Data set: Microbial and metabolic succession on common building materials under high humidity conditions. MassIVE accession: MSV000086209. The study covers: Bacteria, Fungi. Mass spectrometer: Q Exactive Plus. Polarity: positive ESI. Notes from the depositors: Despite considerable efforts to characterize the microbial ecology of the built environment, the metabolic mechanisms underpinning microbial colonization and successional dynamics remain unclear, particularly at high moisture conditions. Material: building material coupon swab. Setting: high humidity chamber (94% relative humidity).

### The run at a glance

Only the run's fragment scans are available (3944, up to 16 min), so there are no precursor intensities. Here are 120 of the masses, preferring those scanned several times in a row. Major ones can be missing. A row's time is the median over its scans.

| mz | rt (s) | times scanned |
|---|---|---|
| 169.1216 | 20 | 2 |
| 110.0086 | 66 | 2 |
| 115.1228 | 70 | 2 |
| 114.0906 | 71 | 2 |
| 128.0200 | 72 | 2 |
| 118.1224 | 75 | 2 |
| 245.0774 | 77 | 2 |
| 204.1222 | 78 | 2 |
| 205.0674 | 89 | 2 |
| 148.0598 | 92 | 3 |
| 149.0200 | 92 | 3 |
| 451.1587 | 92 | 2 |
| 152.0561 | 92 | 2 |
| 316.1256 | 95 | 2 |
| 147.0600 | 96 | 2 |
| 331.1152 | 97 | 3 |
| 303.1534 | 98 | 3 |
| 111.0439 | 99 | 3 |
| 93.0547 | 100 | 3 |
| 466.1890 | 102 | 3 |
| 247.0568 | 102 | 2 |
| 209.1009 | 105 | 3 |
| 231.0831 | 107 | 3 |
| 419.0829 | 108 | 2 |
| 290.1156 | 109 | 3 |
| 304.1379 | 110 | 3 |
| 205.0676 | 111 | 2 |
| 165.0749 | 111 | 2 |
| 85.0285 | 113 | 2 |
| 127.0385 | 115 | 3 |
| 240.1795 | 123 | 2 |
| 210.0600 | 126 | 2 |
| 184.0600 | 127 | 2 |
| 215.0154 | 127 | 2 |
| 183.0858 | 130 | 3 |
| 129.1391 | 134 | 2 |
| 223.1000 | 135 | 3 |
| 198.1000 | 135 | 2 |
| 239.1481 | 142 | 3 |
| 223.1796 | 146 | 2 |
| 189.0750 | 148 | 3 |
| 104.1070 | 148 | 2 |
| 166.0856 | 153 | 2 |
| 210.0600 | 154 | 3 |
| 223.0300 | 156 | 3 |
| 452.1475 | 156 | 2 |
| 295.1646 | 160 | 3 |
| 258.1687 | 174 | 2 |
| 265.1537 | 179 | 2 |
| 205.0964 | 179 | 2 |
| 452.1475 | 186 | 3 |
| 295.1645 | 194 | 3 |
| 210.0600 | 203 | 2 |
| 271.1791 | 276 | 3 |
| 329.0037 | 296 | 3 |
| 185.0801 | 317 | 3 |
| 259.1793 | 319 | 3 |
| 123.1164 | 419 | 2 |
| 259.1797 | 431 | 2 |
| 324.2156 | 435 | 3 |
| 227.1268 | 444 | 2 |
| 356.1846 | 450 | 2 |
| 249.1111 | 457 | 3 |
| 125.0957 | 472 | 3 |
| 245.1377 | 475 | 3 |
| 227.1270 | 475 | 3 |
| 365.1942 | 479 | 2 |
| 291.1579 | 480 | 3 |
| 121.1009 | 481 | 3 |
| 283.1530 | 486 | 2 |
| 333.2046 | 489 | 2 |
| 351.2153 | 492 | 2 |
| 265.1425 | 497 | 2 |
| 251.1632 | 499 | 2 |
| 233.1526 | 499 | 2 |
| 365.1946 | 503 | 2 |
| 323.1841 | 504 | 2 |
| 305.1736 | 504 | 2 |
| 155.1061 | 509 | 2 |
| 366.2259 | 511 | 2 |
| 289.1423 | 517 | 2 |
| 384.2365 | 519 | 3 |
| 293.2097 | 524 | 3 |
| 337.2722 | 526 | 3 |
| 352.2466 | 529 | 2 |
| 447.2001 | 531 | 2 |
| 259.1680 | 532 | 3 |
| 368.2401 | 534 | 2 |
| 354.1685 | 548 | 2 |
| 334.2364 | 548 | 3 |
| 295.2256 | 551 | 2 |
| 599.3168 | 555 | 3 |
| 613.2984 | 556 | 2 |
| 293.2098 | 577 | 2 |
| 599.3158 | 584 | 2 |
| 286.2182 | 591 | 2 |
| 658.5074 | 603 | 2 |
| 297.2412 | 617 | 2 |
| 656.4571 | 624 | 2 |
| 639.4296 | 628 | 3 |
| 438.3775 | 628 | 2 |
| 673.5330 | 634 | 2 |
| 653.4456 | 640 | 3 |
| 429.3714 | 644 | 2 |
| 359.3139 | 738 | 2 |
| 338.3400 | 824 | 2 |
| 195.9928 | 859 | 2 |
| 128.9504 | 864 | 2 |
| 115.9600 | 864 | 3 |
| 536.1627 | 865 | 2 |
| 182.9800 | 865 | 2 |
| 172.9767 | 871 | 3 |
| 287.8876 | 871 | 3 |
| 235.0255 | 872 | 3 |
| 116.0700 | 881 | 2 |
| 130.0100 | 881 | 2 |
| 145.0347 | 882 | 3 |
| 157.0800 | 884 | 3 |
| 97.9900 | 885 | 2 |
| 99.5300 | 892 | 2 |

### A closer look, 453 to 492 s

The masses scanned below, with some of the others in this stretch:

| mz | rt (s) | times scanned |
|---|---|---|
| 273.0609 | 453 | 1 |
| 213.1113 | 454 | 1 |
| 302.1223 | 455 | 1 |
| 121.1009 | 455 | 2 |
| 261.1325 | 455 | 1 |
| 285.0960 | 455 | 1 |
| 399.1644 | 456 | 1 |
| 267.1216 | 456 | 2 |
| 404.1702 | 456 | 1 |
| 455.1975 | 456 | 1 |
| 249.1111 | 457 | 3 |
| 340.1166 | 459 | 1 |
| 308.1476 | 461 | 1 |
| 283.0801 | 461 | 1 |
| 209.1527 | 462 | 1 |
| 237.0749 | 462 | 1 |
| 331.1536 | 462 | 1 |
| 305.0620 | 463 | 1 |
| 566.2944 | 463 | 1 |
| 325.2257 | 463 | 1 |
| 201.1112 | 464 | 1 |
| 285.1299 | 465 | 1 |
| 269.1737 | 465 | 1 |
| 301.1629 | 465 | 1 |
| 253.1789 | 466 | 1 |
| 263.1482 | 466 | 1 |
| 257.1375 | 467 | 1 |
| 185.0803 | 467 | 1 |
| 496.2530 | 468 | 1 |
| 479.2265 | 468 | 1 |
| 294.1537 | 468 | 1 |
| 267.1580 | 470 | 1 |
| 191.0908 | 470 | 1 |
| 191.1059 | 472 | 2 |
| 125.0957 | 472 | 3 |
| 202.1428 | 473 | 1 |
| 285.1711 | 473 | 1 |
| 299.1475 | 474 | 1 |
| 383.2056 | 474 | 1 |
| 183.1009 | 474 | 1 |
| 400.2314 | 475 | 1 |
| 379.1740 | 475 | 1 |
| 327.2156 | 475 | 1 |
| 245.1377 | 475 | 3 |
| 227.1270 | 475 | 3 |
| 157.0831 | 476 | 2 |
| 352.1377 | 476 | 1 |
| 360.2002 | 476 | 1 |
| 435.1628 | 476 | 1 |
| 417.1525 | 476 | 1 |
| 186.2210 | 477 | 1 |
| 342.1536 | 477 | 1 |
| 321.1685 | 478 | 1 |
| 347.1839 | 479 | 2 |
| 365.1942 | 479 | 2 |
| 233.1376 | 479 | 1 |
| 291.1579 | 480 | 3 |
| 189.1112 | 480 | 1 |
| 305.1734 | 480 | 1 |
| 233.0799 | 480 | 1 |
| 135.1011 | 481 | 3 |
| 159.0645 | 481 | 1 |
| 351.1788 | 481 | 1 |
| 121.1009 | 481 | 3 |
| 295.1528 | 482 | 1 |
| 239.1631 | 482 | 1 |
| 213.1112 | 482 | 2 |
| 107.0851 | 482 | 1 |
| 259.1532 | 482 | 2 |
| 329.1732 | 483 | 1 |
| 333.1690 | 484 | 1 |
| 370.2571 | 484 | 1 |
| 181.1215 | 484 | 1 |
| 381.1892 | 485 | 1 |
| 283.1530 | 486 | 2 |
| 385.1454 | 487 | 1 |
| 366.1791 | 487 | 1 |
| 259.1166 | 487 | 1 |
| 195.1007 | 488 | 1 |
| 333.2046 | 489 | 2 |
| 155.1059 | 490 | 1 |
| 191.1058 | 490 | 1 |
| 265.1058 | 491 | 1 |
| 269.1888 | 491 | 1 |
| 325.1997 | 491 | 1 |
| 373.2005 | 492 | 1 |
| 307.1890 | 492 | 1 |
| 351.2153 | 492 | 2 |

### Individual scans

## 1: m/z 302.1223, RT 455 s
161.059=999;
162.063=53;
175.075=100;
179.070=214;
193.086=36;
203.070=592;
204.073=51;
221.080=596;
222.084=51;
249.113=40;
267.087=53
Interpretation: Ion C13H20NO7+, likely [M+NH4]+ of C13H16O7; structure open.
Peak assignments: m/z 161.059 C10H9O2+; m/z 175.075 C11H11O2+; m/z 179.070 C10H11O3+ (C3H9NO4 lost); m/z 203.070 C12H11O3+; m/z 221.080 C12H13O4+; m/z 267.087 C13H15O6+ (H2O + NH3 lost)

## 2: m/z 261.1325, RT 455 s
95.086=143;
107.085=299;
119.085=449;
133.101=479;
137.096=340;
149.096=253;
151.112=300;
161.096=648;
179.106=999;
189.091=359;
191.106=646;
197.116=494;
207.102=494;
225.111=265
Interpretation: Ion C12H21O6+, likely [M+H]+ of C12H20O6; structure open.
Peak assignments: m/z 95.086 C7H11+ (C5H10O6 lost); m/z 107.085 C8H11+ (C4H10O6 lost); m/z 119.085 C9H11+; m/z 133.101 C10H13+; m/z 137.096 C9H13O+ (C3H8O5 lost); m/z 149.096 C10H13O+; m/z 151.112 C10H15O+ (C2H6O5 lost); m/z 161.096 C11H13O+; m/z 179.106 C11H15O2+; m/z 189.091 C12H13O2+; m/z 197.116 C11H17O3+ (CH2O2 + H2O lost); m/z 207.102 C12H15O3+ (3 H2O lost); m/z 225.111 C12H17O4+ (2 H2O lost)

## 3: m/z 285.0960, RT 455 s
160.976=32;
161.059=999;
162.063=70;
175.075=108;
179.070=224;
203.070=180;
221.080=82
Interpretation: Elutes with scan 1, and together they fit one molecule, C13H16O7, as [M+NH4]+ there and [M+H]+ here. That would make the ion C13H17O7+.
Peak assignments: m/z 161.059 C10H9O2+ (C3H8O5 lost); m/z 175.075 C11H11O2+ (C2H6O5 lost); m/z 179.070 C10H11O3+ (C3H6O4 lost); m/z 203.070 C12H11O3+; m/z 221.080 C12H13O4+ (CH2O2 + H2O lost)

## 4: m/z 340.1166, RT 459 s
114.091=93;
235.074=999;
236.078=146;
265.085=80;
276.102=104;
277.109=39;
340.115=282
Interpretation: Composition C19H18NO5+; not identified further.
Peak assignments: m/z 235.074 C16H11O2+ (C3H7NO3 lost); m/z 265.085 C17H13O3+ (C2H5NO2 lost); m/z 276.102 C18H14NO2+ (CH2O2 + H2O lost); m/z 340.115 C19H18NO5+ (precursor)

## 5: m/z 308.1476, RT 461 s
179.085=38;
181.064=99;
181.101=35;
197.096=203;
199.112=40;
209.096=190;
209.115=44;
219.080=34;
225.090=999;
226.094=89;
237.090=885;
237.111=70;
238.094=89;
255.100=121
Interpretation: Ion C16H22NO5+, likely [M+NH4]+ of C16H18O5; structure open.
Peak assignments: m/z 181.064 C13H9O+; m/z 197.096 C14H13O+; m/z 209.096 C15H13O+; m/z 225.090 C15H13O2+; m/z 237.090 C16H13O2+; m/z 237.111 C13H17O4+ (C3H5NO lost); m/z 255.100 C16H15O3+ (2 H2O + NH3 lost)

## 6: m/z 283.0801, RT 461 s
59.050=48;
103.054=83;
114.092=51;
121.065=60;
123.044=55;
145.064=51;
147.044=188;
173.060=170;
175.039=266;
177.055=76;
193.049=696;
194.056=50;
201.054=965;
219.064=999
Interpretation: Ion C13H15O7+, likely [M+H]+ of C13H14O7; structure open.
Peak assignments: m/z 59.050 C3H7O+; m/z 103.054 C8H7+ (C5H8O7 lost); m/z 121.065 C8H9O+ (C5H6O6 lost); m/z 123.044 C7H7O2+ (C6H8O5 lost); m/z 145.064 C10H9O+ (C3H6O6 lost); m/z 147.044 C9H7O2+ (C4H8O5 lost); m/z 173.060 C11H9O2+ (C2H6O5 lost); m/z 175.039 C10H7O3+ (C3H8O4 lost); m/z 177.055 C10H9O3+ (C3H6O4 lost); m/z 193.049 C10H9O4+ (C3H6O3 lost); m/z 201.054 C12H9O3+; m/z 219.064 C12H11O4+ (CH2O2 + H2O lost)

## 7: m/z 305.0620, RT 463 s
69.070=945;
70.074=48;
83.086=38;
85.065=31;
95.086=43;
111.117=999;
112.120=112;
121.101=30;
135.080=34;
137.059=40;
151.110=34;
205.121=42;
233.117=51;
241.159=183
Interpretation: Elutes with scan 6, and together they fit one molecule, C13H14O7, as [M+H]+ there and [M+Na]+ here. So this ion is probably C13H14NaO7+.

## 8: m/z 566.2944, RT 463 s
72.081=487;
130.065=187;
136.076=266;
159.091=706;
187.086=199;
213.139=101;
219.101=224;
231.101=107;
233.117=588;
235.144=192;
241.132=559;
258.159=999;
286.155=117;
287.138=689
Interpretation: Best ion formula, uncertain: C30H40N5O6+.
Candidates for C30H39N5O6 [M+H]+, with the chance of each: Psegynamide C, CC(C)C(NC(=O)C(N)Cc1c[nH]c2ccccc12)C(=O)NC(C(=O)NC(Cc1ccc(O)cc1)C(=O)O)C(C)C, p=0.10; CCCC(N)C(=O)NC(Cc1c[nH]c2ccccc12)C(=O)NC(C(=O)NC(Cc1ccc(O)cc1)C(=O)O)C(C)C (in silico), p=0.04; other, p=0.86
Peak assignments: m/z 72.081 C4H10N+; m/z 130.065 C9H8N+; m/z 136.076 C8H10NO+; m/z 159.091 C10H11N2+; m/z 187.086 C11H11N2O+; m/z 213.139 C14H17N2+; m/z 219.101 C13H15O3+; m/z 231.101 C14H15O3+; m/z 233.117 C14H17O3+; m/z 235.144 C13H19N2O2+; m/z 241.132 C15H17N2O+; m/z 258.159 C15H20N3O+; m/z 286.155 C16H20N3O2+; m/z 287.138 C16H19N2O3+

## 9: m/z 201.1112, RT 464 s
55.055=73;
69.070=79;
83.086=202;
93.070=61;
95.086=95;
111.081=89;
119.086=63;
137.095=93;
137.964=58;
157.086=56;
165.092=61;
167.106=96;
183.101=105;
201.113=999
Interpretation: Composition C10H17O4+; not identified further.
Peak assignments: m/z 55.055 C4H7+ (C6H10O4 lost); m/z 69.070 C5H9+ (C5H8O4 lost); m/z 83.086 C6H11+ (C4H6O4 lost); m/z 93.070 C7H9+ (C3H8O4 lost); m/z 95.086 C7H11+ (C3H6O4 lost); m/z 111.081 C7H11O+ (C3H6O3 lost); m/z 119.086 C9H11+; m/z 137.095 C9H13O+ (CH2O2 + H2O lost); m/z 157.086 C8H13O3+ (C2H4O lost); m/z 165.092 C10H13O2+ (2 H2O lost); m/z 183.101 C10H15O3+ (H2O lost); m/z 201.113 C10H17O4+ (precursor)

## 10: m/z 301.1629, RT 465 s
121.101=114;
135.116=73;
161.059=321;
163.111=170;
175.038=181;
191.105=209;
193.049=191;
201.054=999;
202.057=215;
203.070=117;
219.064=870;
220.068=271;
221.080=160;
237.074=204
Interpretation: Best ion formula, uncertain: C15H25O6+. A better scan would help confirm this. Much of the strong signal is not assigned to this ion.

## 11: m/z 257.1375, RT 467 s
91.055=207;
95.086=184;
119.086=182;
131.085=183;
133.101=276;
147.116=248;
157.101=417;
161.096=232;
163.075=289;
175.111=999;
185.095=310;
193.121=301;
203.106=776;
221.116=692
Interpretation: Ion C13H21O5+, likely [M+H]+ of C13H20O5; structure open.
Peak assignments: m/z 91.055 C7H7+ (C6H14O5 lost); m/z 95.086 C7H11+ (C6H10O5 lost); m/z 119.086 C9H11+ (C4H10O5 lost); m/z 131.085 C10H11+; m/z 133.101 C10H13+ (C3H8O5 lost); m/z 147.116 C11H15+ (C2H6O5 lost); m/z 157.101 C12H13+; m/z 161.096 C11H13O+; m/z 163.075 C10H11O2+; m/z 175.111 C12H15O+; m/z 185.095 C13H13O+; m/z 193.121 C12H17O2+ (CH2O2 + H2O lost); m/z 203.106 C13H15O2+ (3 H2O lost); m/z 221.116 C13H17O3+ (2 H2O lost)

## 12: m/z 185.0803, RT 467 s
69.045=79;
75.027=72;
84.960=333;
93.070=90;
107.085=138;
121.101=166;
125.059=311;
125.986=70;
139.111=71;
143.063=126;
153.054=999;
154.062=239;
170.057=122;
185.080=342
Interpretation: Ion C9H13O4+, likely [M+H]+ of C9H12O4; structure open.
Peak assignments: m/z 93.070 C7H9+ (C2H4O4 lost); m/z 107.085 C8H11+ (CH2O4 lost); m/z 125.059 C7H9O2+ (C2H4O2 lost); m/z 153.054 C8H9O3+ (CH4O lost); m/z 154.062 C8H10O3+•; m/z 170.057 C8H10O4+•; m/z 185.080 C9H13O4+ (precursor)

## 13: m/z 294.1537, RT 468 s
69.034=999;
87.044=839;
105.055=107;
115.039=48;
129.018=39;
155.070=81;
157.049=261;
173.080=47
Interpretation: Composition C12H24NO7+; not identified further.
Peak assignments: m/z 69.034 C4H5O+; m/z 87.044 C4H7O2+; m/z 105.055 C4H9O3+ (C8H15NO4 lost); m/z 115.039 C5H7O3+ (C7H17NO4 lost); m/z 155.070 C8H11O3+; m/z 157.049 C7H9O4+; m/z 173.080 C8H13O4+ (C4H11NO3 lost)

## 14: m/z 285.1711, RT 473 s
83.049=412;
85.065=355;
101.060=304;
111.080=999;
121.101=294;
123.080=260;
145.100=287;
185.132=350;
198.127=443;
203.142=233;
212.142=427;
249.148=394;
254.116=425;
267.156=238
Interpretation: Small ions: 121.101 C9H13+, 111.080 C7H11O+, 101.060 C5H9O2+, 85.065 C5H9O+, 83.049 C5H7O+. Formula candidates: C14H26N2O2P+, score 0.11. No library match.

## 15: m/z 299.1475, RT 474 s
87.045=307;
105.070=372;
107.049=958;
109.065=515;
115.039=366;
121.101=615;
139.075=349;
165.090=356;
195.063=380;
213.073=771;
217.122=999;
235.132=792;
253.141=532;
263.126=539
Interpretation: Ion C15H23O6+, likely [M+H]+ of C15H22O6; structure open.
Peak assignments: m/z 87.045 C4H7O2+; m/z 105.070 C8H9+ (C7H14O6 lost); m/z 107.049 C7H7O+ (C8H16O5 lost); m/z 109.065 C7H9O+ (C8H14O5 lost); m/z 115.039 C5H7O3+ (C10H16O3 lost); m/z 121.101 C9H13+ (C6H10O6 lost); m/z 139.075 C8H11O2+ (C7H12O4 lost); m/z 165.090 C10H13O2+ (C5H10O4 lost); m/z 217.122 C14H17O2+; m/z 235.132 C14H19O3+ (CH2O2 + H2O lost)

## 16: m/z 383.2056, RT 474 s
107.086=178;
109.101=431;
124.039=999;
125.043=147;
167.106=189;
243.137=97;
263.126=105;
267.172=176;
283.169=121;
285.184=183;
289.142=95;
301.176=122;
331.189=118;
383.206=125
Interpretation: Composition C20H31O7+; not identified further. Another ion of the same compound would help confirm this.

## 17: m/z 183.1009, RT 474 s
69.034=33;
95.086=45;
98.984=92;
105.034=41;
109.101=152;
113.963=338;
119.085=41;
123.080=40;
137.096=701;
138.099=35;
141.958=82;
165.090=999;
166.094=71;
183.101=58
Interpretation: Ion C10H15O3+, likely [M+H]+ of C10H14O3; structure open.
Peak assignments: m/z 95.086 C7H11+ (C3H4O3 lost); m/z 105.034 C7H5O+; m/z 109.101 C8H13+ (C2H2O3 lost); m/z 119.085 C9H11+ (CH2O2 + H2O lost); m/z 137.096 C9H13O+ (CH2O2 lost); m/z 165.090 C10H13O2+ (H2O lost); m/z 183.101 C10H15O3+ (precursor)

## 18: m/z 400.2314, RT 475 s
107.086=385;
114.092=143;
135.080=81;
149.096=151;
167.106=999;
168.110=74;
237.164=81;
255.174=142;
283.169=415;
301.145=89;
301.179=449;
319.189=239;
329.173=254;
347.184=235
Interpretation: Ion C20H34NO7+, likely [M+NH4]+ of C20H30O7; structure open.
Peak assignments: m/z 107.086 C8H11+; m/z 135.080 C9H11O+; m/z 149.096 C10H13O+; m/z 167.106 C10H15O2+; m/z 237.164 C18H21+; m/z 255.174 C18H23O+; m/z 283.169 C19H23O2+; m/z 301.179 C19H25O3+; m/z 319.189 C19H27O4+; m/z 329.173 C20H25O4+; m/z 347.184 C20H27O5+ (2 H2O + NH3 lost)

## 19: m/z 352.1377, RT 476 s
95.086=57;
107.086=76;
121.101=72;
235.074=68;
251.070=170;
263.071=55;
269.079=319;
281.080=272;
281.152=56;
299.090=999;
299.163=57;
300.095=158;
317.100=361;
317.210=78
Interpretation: Ion C17H22NO7+, likely [M+NH4]+ of C17H18O7; structure open.
Candidates for C17H18O7 [M+NH4]+, with the chance of each: bis[4-hydroxy-3,5-bis(hydroxymethyl)phenyl]methanone, O=C(c1cc(CO)c(O)c(CO)c1)c1cc(CO)c(O)c(CO)c1, p=0.13; other, p=0.87
Peak assignments: m/z 95.086 C7H11+; m/z 107.086 C8H11+; m/z 121.101 C9H13+; m/z 235.074 C16H11O2+; m/z 251.070 C16H11O3+; m/z 263.071 C17H11O3+; m/z 269.079 C16H13O4+; m/z 281.080 C17H13O4+; m/z 299.090 C17H15O5+ (2 H2O + NH3 lost); m/z 317.100 C17H17O6+ (H2O + NH3 lost)

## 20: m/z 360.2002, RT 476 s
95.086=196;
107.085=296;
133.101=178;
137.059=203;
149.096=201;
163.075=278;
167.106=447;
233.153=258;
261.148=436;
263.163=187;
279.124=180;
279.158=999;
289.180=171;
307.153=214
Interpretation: Ion C17H30NO7+, likely [M+NH4]+ of C17H26O7; structure open.
Peak assignments: m/z 95.086 C7H11+; m/z 107.085 C8H11+; m/z 133.101 C10H13+; m/z 137.059 C8H9O2+; m/z 149.096 C10H13O+; m/z 163.075 C10H11O2+; m/z 167.106 C10H15O2+ (C7H15NO5 lost); m/z 233.153 C15H21O2+; m/z 261.148 C16H21O3+; m/z 263.163 C16H23O3+; m/z 279.158 C16H23O4+; m/z 307.153 C17H23O5+ (2 H2O + NH3 lost)

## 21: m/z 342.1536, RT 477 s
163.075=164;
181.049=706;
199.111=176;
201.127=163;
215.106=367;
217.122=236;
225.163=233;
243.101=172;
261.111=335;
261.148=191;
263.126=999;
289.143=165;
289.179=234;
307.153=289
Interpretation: Ion C16H24NO7+, likely [M+NH4]+ of C16H20O7; structure open.
Peak assignments: m/z 163.075 C10H11O2+ (C6H13NO5 lost); m/z 181.049 C9H9O4+ (C7H15NO3 lost); m/z 199.111 C14H15O+; m/z 201.127 C14H17O+ (C2H7NO6 lost); m/z 215.106 C14H15O2+; m/z 217.122 C14H17O2+ (C2H7NO5 lost); m/z 243.101 C15H15O3+; m/z 261.111 C15H17O4+; m/z 263.126 C15H19O4+ (CH5NO3 lost)

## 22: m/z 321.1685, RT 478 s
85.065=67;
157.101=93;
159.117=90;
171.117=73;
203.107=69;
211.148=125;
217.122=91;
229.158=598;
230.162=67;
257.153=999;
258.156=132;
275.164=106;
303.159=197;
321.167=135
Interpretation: Ion C18H25O5+, likely [M+H]+ of C18H24O5; structure open.
Peak assignments: m/z 85.065 C5H9O+; m/z 157.101 C12H13+ (C6H12O5 lost); m/z 159.117 C12H15+ (C6H10O5 lost); m/z 171.117 C13H15+ (C5H10O5 lost); m/z 203.107 C13H15O2+ (C5H10O3 lost); m/z 211.148 C16H19+ (C2H6O5 lost); m/z 217.122 C14H17O2+ (C4H8O3 lost); m/z 229.158 C16H21O+ (C2H4O4 lost); m/z 257.153 C17H21O2+ (CH2O2 + H2O lost); m/z 275.164 C17H23O3+ (CH2O2 lost); m/z 303.159 C18H23O4+ (H2O lost); m/z 321.167 C18H25O5+ (precursor)

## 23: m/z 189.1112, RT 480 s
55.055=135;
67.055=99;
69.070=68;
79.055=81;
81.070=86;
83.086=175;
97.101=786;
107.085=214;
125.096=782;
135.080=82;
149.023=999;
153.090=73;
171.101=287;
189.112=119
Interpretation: Tentatively Azelaic acid, O=C(O)CCCCCCCC(=O)O (C9H16O4, [M+H]+). Likely class: Fatty Acyls.
Candidates for C9H16O4 [M+H]+, with the chance of each: Azelaic acid, O=C(O)CCCCCCCC(=O)O, p=0.64; other, p=0.36
Peak assignments: m/z 55.055 C4H7+ (C5H10O4 lost); m/z 67.055 C5H7+ (C4H10O4 lost); m/z 69.070 C5H9+ (C4H8O4 lost); m/z 79.055 C6H7+; m/z 81.070 C6H9+ (C3H8O4 lost); m/z 83.086 C6H11+ (C3H6O4 lost); m/z 97.101 C7H13+ (C2H4O4 lost); m/z 107.085 C8H11+; m/z 125.096 C8H13O+ (CH2O2 + H2O lost); m/z 135.080 C9H11O+ (3 H2O lost); m/z 153.090 C9H13O2+ (2 H2O lost); m/z 171.101 C9H15O3+ (H2O lost); m/z 189.112 C9H17O4+ (precursor)

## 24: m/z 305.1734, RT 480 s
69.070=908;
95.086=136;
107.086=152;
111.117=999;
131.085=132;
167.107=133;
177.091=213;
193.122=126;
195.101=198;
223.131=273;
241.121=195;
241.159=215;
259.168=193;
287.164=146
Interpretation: Composition C18H25O4+; not identified further.
Peak assignments: m/z 69.070 C5H9+; m/z 95.086 C7H11+; m/z 107.086 C8H11+ (C10H14O4 lost); m/z 111.117 C8H15+ (C10H10O4 lost); m/z 131.085 C10H11+ (C8H14O4 lost); m/z 167.107 C10H15O2+ (C8H10O2 lost); m/z 177.091 C11H13O2+ (C7H12O2 lost); m/z 193.122 C12H17O2+ (C6H8O2 lost); m/z 195.101 C11H15O3+ (C7H10O lost); m/z 241.121 C16H17O2+; m/z 241.159 C17H21O+ (CH2O2 + H2O lost); m/z 259.168 C17H23O2+ (CH2O2 lost); m/z 287.164 C18H23O3+ (H2O lost)

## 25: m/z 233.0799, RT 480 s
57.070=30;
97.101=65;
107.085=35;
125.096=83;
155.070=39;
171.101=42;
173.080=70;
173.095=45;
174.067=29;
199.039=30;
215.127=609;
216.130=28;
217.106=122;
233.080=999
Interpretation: Best ion formula, uncertain: C13H13O4+. A better scan would help confirm this.

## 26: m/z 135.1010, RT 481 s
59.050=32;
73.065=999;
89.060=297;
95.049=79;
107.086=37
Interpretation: [M+H]+ of C6H14O3, probably 2-(2-Ethoxyethoxy)ethanol, CCOCCOCCO. Likely class: Organooxygen compounds.
Candidates for C6H14O3 [M+H]+, with the chance of each: 2-(2-Ethoxyethoxy)ethanol, CCOCCOCCO, p=0.79; other, p=0.21
Peak assignments: m/z 73.065 C4H9O+ (*CCOCC); m/z 89.060 C4H9O2+ (C2H6O lost)

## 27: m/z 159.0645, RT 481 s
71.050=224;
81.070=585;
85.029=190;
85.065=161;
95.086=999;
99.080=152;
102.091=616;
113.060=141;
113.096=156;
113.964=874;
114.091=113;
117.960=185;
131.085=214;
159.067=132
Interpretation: Composition C7H11O4+; not identified further. A better scan would help confirm this.

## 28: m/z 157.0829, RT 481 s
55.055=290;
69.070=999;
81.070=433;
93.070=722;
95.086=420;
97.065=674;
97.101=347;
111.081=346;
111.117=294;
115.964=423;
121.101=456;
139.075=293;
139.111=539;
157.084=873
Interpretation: Best ion formula, uncertain: C6H14NaO3+. A better scan would help confirm this.

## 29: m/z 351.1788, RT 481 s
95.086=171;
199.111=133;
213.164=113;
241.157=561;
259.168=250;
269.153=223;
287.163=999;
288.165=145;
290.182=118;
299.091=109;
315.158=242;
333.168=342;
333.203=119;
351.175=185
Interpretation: Ion C19H27O6+, likely [M+H]+ of C19H26O6; structure open.
Peak assignments: m/z 95.086 C7H11+; m/z 199.111 C14H15O+ (C5H12O5 lost); m/z 213.164 C16H21+ (C3H6O6 lost); m/z 241.157 C17H21O+ (C2H6O5 lost); m/z 259.168 C17H23O2+ (C2H4O4 lost); m/z 269.153 C18H21O2+; m/z 287.163 C18H23O3+ (CH2O2 + H2O lost); m/z 315.158 C19H23O4+ (2 H2O lost); m/z 333.168 C19H25O5+ (H2O lost)

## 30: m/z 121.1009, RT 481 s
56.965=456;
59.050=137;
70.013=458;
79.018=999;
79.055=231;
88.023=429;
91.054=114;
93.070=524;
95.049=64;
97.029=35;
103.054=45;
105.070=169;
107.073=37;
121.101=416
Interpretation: Composition C9H13+; not identified further. A better scan would help confirm this. Much of the strong signal is not assigned to this ion.

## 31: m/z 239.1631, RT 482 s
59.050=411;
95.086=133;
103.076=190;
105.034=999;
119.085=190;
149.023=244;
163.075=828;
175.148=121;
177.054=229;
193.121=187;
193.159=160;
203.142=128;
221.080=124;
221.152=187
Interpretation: Ion C14H23O3+, likely [M+H]+ of C14H22O3; structure open.
Peak assignments: m/z 59.050 C3H7O+ (C11H16O2 lost); m/z 95.086 C7H11+ (C7H12O3 lost); m/z 103.076 C5H11O2+ (C9H12O lost); m/z 105.034 C7H5O+; m/z 119.085 C9H11+ (C5H12O3 lost); m/z 175.148 C13H19+ (CH2O2 + H2O lost); m/z 193.121 C12H17O2+ (C2H6O lost); m/z 193.159 C13H21O+ (CH2O2 lost); m/z 203.142 C14H19O+ (2 H2O lost); m/z 221.152 C14H21O2+ (H2O lost)

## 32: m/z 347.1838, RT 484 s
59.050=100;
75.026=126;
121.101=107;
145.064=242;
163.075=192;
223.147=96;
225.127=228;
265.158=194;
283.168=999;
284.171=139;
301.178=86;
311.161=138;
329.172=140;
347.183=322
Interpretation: Composition C20H27O5+; not identified further.
Peak assignments: m/z 59.050 C3H7O+; m/z 121.101 C9H13+; m/z 145.064 C10H9O+; m/z 163.075 C10H11O2+ (C10H16O3 lost); m/z 223.147 C17H19+ (C3H8O5 lost); m/z 225.127 C16H17O+ (C4H10O4 lost); m/z 265.158 C19H21O+; m/z 283.168 C19H23O2+ (CH2O2 + H2O lost); m/z 301.178 C19H25O3+ (CH2O2 lost); m/z 329.172 C20H25O4+ (H2O lost); m/z 347.183 C20H27O5+ (precursor)

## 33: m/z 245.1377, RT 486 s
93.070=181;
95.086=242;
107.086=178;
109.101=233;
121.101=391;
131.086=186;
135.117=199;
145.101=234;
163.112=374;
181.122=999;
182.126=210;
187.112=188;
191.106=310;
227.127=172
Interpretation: Ion C12H21O5+, likely [M+H]+ of C12H20O5; structure open.
Peak assignments: m/z 93.070 C7H9+ (C5H12O5 lost); m/z 95.086 C7H11+ (C5H10O5 lost); m/z 107.086 C8H11+ (C4H10O5 lost); m/z 109.101 C8H13+ (C4H8O5 lost); m/z 121.101 C9H13+ (C3H8O5 lost); m/z 131.086 C10H11+; m/z 135.117 C10H15+ (C2H6O5 lost); m/z 145.101 C11H13+; m/z 163.112 C11H15O+; m/z 181.122 C11H17O2+ (CH2O2 + H2O lost); m/z 191.106 C12H15O2+ (3 H2O lost); m/z 227.127 C12H19O4+ (H2O lost)

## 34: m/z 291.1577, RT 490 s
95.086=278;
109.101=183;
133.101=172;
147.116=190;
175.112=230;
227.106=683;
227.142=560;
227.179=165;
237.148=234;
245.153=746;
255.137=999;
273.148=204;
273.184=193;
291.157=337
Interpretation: Ion C17H23O4+, likely [M+H]+ of C17H22O4; structure open.
Peak assignments: m/z 95.086 C7H11+ (C10H12O4 lost); m/z 109.101 C8H13+ (C9H10O4 lost); m/z 133.101 C10H13+ (C7H10O4 lost); m/z 147.116 C11H15+ (C6H8O4 lost); m/z 175.112 C12H15O+ (C5H8O3 lost); m/z 227.106 C15H15O2+; m/z 227.142 C16H19O+ (CH2O2 + H2O lost); m/z 237.148 C14H21O3+ (C3H2O lost); m/z 245.153 C16H21O2+ (CH2O2 lost); m/z 255.137 C17H19O2+ (2 H2O lost); m/z 273.148 C17H21O3+ (H2O lost); m/z 291.157 C17H23O4+ (precursor)

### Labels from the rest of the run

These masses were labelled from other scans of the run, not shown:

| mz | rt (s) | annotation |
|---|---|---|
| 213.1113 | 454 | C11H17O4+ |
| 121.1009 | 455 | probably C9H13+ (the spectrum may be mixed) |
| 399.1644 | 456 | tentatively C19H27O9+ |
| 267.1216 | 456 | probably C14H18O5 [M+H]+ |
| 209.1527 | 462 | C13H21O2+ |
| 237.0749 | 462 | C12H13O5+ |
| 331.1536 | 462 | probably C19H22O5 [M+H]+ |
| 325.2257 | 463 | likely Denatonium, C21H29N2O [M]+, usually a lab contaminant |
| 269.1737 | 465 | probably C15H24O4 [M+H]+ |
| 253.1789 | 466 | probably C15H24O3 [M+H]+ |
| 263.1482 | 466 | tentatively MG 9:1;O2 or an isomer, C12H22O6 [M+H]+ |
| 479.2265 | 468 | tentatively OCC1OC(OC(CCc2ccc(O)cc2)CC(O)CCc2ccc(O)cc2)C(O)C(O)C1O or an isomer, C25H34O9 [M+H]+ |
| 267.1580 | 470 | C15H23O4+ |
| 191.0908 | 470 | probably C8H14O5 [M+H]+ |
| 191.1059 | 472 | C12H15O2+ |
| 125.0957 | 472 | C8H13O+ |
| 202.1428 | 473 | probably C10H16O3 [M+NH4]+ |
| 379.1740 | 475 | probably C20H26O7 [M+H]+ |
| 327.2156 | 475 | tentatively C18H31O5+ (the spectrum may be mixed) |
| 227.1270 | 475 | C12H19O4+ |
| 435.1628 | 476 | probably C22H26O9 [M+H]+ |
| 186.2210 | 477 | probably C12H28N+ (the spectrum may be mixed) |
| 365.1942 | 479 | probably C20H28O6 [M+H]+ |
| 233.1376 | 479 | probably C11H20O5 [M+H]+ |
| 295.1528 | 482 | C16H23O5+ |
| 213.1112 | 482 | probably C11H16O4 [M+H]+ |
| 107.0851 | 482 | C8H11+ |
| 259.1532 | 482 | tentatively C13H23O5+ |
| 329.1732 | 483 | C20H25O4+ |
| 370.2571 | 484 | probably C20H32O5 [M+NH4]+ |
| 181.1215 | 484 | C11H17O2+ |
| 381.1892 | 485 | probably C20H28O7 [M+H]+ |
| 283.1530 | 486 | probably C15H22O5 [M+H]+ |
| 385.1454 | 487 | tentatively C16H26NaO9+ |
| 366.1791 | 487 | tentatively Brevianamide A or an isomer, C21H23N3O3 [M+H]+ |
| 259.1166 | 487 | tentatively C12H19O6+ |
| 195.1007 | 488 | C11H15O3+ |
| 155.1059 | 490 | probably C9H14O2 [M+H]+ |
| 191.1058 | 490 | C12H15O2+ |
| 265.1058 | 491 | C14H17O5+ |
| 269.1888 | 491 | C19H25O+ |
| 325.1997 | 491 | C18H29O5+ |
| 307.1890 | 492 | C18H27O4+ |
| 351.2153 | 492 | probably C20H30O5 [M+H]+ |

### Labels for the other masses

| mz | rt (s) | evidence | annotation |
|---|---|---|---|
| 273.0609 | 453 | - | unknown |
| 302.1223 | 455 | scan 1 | probably C13H16O7 [M+NH4]+ |
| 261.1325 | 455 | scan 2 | probably C12H20O6 [M+H]+ |
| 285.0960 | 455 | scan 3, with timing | probably [M+H]+ of the molecule that gives 302.1223 (C13H16O7) |
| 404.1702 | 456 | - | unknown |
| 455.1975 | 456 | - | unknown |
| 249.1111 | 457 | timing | probably [M+H-H2O]+ of the molecule that gives 267.1216 (C14H18O5) |
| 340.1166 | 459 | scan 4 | C19H18NO5+ |
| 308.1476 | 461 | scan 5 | probably C16H18O5 [M+NH4]+ |
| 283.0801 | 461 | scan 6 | probably C13H14O7 [M+H]+ |
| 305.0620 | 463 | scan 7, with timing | probably [M+Na]+ of the molecule that gives 283.0801 (C13H14O7) |
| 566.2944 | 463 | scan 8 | tentatively C30H40N5O6+ |
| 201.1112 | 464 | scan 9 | C10H17O4+ |
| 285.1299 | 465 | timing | probably [M+Na]+ of the molecule that gives 263.1482 (tentatively MG 9:1;O2 or an isomer) |
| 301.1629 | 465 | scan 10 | tentatively C15H25O6+ (the spectrum may be mixed) |
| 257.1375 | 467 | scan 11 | probably C13H20O5 [M+H]+ |
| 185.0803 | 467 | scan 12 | probably C9H12O4 [M+H]+ |
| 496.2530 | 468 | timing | probably [M+NH4]+ of the molecule that gives 479.2265 (C25H34O9) |
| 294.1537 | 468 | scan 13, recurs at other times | C12H24NO7+ (perhaps background, or a peak's tail) |
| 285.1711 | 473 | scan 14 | unknown |
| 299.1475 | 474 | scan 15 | probably C15H22O6 [M+H]+ |
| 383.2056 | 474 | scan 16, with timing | probably [M+H]+ of the molecule that gives 400.2314 (C20H30O7) |
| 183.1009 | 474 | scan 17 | probably C10H14O3 [M+H]+ |
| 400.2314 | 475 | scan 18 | probably C20H30O7 [M+NH4]+ |
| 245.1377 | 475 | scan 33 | probably C12H20O5 [M+H]+ |
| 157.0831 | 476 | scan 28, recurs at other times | tentatively C6H14NaO3+ (perhaps background, or a peak's tail) |
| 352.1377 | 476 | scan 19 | probably C17H18O7 [M+NH4]+ |
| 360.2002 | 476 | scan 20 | probably C17H26O7 [M+NH4]+ |
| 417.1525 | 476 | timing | probably [M+H-H2O]+ of the molecule that gives 435.1628 (C22H26O9) |
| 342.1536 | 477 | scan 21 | probably C16H20O7 [M+NH4]+ |
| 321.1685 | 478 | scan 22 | probably C18H24O5 [M+H]+ |
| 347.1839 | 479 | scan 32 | C20H27O5+ |
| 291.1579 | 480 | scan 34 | probably C17H22O4 [M+H]+ |
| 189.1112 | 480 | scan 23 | tentatively Azelaic acid, C9H16O4 [M+H]+ |
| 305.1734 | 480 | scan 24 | C18H25O4+ |
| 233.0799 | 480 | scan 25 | tentatively C13H13O4+ |
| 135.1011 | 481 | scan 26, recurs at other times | likely 2-(2-Ethoxyethoxy)ethanol, C6H14O3 [M+H]+, usually a lab contaminant (perhaps background, or a peak's tail) |
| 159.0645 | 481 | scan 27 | probably C7H11O4+ |
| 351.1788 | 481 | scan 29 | probably C19H26O6 [M+H]+ |
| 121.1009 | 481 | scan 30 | probably C9H13+ (the spectrum may be mixed) |
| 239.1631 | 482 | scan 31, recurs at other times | probably C14H22O3 [M+H]+ (perhaps background, or a peak's tail) |
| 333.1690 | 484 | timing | probably [M+H-H2O]+ of the molecule that gives 351.1788 (C19H26O6) |
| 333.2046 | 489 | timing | probably [M+H-H2O]+ of the molecule that gives 351.2153 (C20H30O5) |
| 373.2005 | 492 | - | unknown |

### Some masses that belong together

- At 455 s, 2 masses probably come from one molecule, C13H16O7: 302.1223 [M+NH4]+ and 285.0960 [M+H]+.
- At 456 s, 2 masses probably come from one molecule, C14H18O5: 267.1216 [M+H]+ and 249.1111 [M+H-H2O]+.
- At 461 s, 2 masses probably come from one molecule, C13H14O7: 283.0801 [M+H]+ and 305.0620 [M+Na]+.
- At 466 s, 2 masses probably come from one molecule, tentatively MG 9:1;O2 or an isomer (C12H22O6): 263.1482 [M+H]+ and 285.1299 [M+Na]+.
- At 468 s, 2 masses probably come from one molecule, tentatively OCC1OC(OC(CCc2ccc(O)cc2)CC(O)CCc2ccc(O)cc2)C(O)C(O)C1O or an isomer (C25H34O9): 479.2265 [M+H]+ and 496.2530 [M+NH4]+.
- At 475 s, 2 masses probably come from one molecule, C20H30O7: 400.2314 [M+NH4]+ and 383.2056 [M+H]+.
- At 476 s, 2 masses probably come from one molecule, C22H26O9: 435.1628 [M+H]+ and 417.1525 [M+H-H2O]+.
- At 481 s, 2 masses probably come from one molecule, C19H26O6: 351.1788 [M+H]+ and 333.1690 [M+H-H2O]+.
- At 492 s, 2 masses probably come from one molecule, C20H30O5: 351.2153 [M+H]+ and 333.2046 [M+H-H2O]+.